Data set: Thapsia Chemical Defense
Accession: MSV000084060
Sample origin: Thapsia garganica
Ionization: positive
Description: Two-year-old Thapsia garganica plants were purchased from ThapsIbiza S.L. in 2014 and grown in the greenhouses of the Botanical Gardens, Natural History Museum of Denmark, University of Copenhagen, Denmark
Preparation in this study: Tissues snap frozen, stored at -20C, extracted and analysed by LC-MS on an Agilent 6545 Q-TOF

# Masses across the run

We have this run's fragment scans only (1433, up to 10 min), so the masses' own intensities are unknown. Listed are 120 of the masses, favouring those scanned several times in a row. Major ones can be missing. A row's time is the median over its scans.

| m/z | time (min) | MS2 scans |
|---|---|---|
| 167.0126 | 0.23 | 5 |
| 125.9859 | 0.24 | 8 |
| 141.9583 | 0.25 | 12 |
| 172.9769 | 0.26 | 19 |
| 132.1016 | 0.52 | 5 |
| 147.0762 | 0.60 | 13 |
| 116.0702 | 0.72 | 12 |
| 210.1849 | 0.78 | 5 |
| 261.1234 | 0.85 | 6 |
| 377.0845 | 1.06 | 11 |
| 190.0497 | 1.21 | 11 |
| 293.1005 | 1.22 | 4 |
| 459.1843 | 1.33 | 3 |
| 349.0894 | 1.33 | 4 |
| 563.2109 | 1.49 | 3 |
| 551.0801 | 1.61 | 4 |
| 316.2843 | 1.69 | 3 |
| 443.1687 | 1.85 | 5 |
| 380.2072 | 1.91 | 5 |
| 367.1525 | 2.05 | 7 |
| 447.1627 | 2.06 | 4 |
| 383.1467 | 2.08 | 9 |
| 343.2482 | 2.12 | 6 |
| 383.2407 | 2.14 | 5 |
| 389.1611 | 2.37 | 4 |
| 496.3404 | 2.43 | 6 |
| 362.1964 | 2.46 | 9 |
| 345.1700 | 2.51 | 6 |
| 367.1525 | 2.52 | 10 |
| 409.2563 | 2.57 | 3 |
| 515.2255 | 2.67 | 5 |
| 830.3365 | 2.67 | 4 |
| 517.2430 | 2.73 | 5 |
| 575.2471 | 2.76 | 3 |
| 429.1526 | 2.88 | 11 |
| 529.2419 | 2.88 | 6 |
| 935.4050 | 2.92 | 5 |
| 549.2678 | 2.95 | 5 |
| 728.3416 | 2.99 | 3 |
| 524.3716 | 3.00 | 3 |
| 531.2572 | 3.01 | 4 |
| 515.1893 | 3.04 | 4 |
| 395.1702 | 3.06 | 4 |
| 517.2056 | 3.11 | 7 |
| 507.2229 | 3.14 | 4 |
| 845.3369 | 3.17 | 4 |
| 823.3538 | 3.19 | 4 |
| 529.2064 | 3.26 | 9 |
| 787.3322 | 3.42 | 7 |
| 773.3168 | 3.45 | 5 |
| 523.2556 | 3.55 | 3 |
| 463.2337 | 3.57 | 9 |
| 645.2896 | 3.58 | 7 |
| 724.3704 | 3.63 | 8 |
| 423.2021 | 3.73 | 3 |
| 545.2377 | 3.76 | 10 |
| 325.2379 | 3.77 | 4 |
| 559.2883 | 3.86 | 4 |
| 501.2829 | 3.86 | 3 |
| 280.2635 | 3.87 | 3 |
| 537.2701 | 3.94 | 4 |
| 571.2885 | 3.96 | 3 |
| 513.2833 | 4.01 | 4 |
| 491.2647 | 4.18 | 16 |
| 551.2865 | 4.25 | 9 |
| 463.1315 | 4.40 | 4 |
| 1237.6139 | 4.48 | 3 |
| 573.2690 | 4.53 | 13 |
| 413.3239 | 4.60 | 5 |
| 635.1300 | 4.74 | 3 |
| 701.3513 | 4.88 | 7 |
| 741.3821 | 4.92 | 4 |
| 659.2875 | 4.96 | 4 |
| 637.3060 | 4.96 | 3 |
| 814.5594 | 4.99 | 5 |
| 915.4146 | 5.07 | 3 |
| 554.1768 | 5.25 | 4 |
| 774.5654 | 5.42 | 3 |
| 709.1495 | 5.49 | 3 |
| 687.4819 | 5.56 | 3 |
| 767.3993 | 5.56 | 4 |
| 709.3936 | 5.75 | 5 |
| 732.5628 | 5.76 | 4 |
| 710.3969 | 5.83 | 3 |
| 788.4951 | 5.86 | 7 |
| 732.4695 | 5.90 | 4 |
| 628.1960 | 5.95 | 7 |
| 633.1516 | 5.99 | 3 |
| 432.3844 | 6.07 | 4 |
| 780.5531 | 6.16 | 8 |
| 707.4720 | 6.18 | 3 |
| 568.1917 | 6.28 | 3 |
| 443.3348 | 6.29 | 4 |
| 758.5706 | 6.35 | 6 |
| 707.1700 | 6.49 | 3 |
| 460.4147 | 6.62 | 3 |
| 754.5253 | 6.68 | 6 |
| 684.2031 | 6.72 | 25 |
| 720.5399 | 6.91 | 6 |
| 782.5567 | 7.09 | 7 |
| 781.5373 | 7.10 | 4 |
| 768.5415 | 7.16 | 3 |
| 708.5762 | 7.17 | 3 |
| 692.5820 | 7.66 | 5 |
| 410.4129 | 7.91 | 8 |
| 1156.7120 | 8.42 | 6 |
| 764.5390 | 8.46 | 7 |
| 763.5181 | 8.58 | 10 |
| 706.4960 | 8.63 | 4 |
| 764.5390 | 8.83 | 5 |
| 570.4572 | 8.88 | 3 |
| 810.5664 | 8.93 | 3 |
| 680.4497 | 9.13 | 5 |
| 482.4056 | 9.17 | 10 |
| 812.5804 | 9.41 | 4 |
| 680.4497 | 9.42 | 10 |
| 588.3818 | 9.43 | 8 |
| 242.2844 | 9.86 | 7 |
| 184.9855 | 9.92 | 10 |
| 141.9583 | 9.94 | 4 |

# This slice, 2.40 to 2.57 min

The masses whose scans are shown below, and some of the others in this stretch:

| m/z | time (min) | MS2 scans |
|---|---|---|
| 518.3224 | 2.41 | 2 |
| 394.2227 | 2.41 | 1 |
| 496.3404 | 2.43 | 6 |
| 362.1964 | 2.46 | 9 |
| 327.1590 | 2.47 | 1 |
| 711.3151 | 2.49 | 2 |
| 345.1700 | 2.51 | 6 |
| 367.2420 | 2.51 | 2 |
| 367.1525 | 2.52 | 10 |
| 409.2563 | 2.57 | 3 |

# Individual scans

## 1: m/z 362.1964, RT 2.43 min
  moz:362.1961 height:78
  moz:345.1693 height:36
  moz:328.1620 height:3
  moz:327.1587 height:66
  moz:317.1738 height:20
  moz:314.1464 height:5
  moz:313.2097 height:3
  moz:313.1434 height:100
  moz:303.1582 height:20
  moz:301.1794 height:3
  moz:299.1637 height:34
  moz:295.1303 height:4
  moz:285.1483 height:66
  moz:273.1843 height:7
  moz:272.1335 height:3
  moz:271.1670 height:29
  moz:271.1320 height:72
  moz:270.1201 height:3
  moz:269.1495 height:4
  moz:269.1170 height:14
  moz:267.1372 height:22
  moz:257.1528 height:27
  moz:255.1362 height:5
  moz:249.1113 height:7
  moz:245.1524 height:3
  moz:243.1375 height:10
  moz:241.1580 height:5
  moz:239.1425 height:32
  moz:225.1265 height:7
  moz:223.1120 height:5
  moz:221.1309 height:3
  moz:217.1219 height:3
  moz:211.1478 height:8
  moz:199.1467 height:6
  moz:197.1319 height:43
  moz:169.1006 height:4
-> Reads as calcium adduct ion (CaC16H34O6+). Estimated probability 0.81.

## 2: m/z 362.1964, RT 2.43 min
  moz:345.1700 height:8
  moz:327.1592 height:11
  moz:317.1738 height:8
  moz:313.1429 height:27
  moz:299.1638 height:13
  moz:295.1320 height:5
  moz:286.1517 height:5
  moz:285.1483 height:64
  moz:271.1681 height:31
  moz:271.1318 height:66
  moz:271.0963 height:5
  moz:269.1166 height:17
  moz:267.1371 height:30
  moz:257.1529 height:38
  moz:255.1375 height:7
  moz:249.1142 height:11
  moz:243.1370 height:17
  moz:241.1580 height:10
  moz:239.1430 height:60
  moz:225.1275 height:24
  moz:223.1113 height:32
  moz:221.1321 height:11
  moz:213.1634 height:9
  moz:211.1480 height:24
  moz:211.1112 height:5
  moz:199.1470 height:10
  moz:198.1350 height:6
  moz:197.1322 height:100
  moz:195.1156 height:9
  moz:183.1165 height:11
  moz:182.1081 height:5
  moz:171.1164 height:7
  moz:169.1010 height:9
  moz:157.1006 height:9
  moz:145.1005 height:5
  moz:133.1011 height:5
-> Reads as calcium adduct ion (CaC16H34O6+). Estimated probability 0.77.

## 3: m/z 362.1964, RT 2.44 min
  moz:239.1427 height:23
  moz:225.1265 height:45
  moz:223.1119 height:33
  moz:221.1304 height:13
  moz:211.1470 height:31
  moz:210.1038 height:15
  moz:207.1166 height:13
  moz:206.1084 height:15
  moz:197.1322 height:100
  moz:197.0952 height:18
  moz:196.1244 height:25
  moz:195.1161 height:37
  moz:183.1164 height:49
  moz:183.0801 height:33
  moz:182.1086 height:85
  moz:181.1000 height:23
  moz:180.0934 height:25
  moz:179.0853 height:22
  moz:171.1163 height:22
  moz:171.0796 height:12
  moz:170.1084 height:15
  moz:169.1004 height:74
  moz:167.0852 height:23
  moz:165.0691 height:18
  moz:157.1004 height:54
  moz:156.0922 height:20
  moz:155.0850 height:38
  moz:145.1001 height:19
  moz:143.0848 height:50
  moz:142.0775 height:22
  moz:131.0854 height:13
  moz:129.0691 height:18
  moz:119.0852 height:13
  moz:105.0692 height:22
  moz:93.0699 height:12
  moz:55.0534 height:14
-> Reads as calcium adduct ion (CaC16H34O6+). Estimated probability 0.69.

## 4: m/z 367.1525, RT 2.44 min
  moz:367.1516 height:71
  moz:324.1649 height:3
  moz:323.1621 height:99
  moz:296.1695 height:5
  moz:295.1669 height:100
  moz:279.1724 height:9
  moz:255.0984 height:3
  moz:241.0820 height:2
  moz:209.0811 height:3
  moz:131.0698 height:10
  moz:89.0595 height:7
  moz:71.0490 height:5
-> Tentative composition C20H24NaO5+. Estimated probability 0.53.
Fragment ions: 367.1516: C20H24NaO5+ precursor; 323.1621: C19H24NaO3+ loss of CO2; 131.0698: C6H11O3+; 71.0490: C4H7O+

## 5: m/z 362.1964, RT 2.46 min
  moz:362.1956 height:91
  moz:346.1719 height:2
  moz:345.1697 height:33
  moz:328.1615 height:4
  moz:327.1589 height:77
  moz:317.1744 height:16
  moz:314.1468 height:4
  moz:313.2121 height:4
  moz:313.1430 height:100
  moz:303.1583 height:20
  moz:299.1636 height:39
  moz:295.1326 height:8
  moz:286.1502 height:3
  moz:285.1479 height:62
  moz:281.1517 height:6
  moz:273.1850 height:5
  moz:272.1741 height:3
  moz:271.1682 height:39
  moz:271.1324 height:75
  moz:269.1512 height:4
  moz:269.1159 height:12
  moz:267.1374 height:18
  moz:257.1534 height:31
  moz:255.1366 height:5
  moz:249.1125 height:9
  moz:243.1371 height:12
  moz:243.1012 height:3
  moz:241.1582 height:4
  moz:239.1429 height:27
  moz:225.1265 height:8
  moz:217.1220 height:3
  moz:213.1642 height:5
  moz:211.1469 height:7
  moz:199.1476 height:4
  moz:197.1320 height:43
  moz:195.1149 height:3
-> Reads as calcium adduct ion (CaC16H34O6+). Estimated probability 0.81.

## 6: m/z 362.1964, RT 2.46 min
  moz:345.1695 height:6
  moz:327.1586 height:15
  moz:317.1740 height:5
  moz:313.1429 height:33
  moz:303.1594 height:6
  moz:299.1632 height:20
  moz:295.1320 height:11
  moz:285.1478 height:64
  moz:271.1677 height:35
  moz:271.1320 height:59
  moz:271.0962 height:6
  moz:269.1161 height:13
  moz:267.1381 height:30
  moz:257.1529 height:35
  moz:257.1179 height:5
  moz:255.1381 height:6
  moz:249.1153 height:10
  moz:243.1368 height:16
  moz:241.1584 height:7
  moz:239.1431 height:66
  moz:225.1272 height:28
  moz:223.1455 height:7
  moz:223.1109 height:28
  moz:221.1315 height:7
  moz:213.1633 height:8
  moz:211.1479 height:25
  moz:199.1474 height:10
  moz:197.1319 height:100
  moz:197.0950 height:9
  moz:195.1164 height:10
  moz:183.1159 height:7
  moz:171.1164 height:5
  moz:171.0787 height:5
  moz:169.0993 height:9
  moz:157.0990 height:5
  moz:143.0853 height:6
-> Reads as calcium adduct ion (CaC16H34O6+). Estimated probability 0.77.

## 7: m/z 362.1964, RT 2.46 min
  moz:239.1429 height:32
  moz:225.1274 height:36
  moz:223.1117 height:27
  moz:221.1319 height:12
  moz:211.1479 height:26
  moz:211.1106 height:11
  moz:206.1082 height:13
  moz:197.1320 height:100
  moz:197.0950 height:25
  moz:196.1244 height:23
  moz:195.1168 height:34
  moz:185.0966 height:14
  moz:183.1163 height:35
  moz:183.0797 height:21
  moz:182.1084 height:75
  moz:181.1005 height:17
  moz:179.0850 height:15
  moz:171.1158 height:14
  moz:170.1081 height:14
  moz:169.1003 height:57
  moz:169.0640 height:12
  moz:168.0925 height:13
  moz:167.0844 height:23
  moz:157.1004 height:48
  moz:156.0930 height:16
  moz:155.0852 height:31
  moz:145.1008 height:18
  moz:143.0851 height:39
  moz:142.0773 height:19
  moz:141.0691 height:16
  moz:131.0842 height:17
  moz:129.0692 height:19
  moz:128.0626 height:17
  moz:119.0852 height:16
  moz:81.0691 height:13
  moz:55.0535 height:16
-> Reads as calcium adduct ion (CaC16H34O6+). Estimated probability 0.69.

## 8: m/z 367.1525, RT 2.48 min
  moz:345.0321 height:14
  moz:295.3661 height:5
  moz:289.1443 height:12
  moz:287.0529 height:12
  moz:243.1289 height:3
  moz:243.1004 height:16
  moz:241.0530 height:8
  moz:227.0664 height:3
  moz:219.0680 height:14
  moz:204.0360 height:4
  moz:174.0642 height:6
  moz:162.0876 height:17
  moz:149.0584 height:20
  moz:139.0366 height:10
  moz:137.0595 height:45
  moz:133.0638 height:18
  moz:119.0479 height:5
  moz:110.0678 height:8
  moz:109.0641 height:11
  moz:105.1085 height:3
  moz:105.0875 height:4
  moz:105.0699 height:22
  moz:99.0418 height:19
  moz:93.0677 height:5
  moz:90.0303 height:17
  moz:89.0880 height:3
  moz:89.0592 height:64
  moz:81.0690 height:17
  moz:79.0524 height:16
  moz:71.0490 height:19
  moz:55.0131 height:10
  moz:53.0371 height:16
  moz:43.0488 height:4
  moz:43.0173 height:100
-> Tentative composition C20H24NaO5+. A better scan would help confirm this. Estimated probability 0.73.
Fragment ions: 289.1443: C17H21O4+ loss of C3H3NaO; 243.1004: C15H15O3+; 149.0584: C9H9O2+; 139.0366: C5H8NaO3+; 137.0595: C8H9O2+; 133.0638: C9H9O+; 109.0641: C7H9O+; 105.0699: C8H9+; 99.0418: C3H8NaO2+; 81.0690: C6H9+; 71.0490: C4H7O+; 43.0173: C2H3O+

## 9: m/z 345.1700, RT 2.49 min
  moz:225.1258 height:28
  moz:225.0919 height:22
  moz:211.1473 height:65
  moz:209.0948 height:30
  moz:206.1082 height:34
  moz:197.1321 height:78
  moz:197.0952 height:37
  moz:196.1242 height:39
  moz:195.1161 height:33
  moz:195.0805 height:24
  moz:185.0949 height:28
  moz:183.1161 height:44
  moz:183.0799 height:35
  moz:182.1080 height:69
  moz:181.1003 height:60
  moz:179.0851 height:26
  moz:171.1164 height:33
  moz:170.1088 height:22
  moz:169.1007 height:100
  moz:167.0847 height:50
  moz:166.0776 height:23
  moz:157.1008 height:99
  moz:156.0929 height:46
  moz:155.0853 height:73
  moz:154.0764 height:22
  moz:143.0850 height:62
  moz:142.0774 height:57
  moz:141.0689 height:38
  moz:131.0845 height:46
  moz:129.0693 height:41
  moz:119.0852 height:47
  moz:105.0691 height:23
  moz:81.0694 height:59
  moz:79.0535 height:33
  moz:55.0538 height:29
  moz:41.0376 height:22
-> Reads as calcium adduct ion (CaC17H27N3O2+). Estimated probability 0.65.

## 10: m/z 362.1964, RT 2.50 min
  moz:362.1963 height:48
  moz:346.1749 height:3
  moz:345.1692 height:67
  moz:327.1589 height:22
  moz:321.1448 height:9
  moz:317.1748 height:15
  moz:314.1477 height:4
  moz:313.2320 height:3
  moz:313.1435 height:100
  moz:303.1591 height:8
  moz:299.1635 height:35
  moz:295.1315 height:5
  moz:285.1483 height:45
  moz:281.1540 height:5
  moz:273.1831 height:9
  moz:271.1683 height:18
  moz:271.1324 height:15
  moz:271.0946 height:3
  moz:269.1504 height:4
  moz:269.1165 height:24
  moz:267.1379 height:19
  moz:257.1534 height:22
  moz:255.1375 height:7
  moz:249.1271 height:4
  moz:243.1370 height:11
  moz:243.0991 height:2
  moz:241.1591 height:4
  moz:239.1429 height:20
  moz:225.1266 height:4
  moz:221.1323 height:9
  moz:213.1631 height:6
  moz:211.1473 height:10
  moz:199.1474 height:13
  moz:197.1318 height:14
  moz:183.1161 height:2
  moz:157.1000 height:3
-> Reads as calcium adduct ion (CaC16H34O6+). Estimated probability 0.81.

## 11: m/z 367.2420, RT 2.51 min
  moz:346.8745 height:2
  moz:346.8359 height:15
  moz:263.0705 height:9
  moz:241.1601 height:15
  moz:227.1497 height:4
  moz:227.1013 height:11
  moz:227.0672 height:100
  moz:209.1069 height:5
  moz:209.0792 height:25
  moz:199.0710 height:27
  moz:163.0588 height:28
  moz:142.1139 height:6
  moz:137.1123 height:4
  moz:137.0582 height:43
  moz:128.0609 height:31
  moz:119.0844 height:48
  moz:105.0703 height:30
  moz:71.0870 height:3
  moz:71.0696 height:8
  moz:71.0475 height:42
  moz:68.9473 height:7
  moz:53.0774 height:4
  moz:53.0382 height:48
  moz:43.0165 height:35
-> Low-mass fragments fit 119.0844 C9H11+, 105.0703 C8H9+, 53.0382 C4H5+.

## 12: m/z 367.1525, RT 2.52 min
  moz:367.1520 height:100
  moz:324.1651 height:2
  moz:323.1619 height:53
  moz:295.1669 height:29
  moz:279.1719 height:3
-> Tentative composition C20H24NaO5+. Estimated probability 0.53.
Fragment ions: 367.1520: C20H24NaO5+ precursor; 323.1619: C19H24NaO3+ loss of CO2; 279.1719: C18H24NaO+ loss of C2O4

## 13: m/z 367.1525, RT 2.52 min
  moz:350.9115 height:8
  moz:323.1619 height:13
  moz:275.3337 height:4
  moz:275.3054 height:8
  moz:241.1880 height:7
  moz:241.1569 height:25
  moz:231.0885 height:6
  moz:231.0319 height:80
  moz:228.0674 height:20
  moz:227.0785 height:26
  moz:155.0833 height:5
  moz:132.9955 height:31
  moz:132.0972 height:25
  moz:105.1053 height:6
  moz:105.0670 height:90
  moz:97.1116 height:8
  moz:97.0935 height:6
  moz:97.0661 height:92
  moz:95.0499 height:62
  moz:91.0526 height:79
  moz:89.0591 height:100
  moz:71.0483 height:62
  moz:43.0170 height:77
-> Tentative composition C20H24NaO5+. A better scan would help confirm this. Estimated probability 0.78.
Fragment ions: 323.1619: C19H24NaO3+ loss of CO2; 95.0499: C6H7O+; 71.0483: C4H7O+; 43.0170: C2H3O+

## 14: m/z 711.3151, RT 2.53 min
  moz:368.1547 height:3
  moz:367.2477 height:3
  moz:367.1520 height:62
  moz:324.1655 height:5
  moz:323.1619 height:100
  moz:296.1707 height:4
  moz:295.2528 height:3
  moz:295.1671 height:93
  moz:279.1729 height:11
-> Tentative composition C40H48NaO10+. Estimated probability 0.57.

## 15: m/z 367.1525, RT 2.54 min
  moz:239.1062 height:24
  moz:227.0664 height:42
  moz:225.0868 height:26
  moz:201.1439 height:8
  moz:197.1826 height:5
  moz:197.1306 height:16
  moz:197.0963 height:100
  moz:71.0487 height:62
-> Tentative composition C20H24NaO5+. A better scan would help confirm this. Estimated probability 0.76.
Fragment ions: 239.1062: C16H15O2+; 227.0664: C12H12NaO3+; 225.0868: C13H14NaO2+; 197.0963: C14H13O+; 71.0487: C4H7O+

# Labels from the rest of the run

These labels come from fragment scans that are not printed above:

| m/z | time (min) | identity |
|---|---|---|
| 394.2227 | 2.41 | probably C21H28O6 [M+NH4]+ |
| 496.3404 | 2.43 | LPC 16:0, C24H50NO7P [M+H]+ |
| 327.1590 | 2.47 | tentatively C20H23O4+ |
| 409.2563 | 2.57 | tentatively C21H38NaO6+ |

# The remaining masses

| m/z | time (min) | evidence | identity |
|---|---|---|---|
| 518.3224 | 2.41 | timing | probably [M+Na]+ of the molecule that gives 496.3404 (LPC 16:0) |
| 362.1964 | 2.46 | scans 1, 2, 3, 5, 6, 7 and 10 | probably a calcium adduct ion |
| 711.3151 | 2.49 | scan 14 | tentatively C40H48NaO10+ |
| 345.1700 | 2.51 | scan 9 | probably a calcium adduct ion |
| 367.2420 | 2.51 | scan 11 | no label |
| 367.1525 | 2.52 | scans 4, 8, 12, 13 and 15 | tentatively C20H24NaO5+ |

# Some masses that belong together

- At 2.43 min, 2 masses probably come from one molecule, LPC 16:0 (C24H50NO7P): 496.3404 [M+H]+ and 518.3224 [M+Na]+.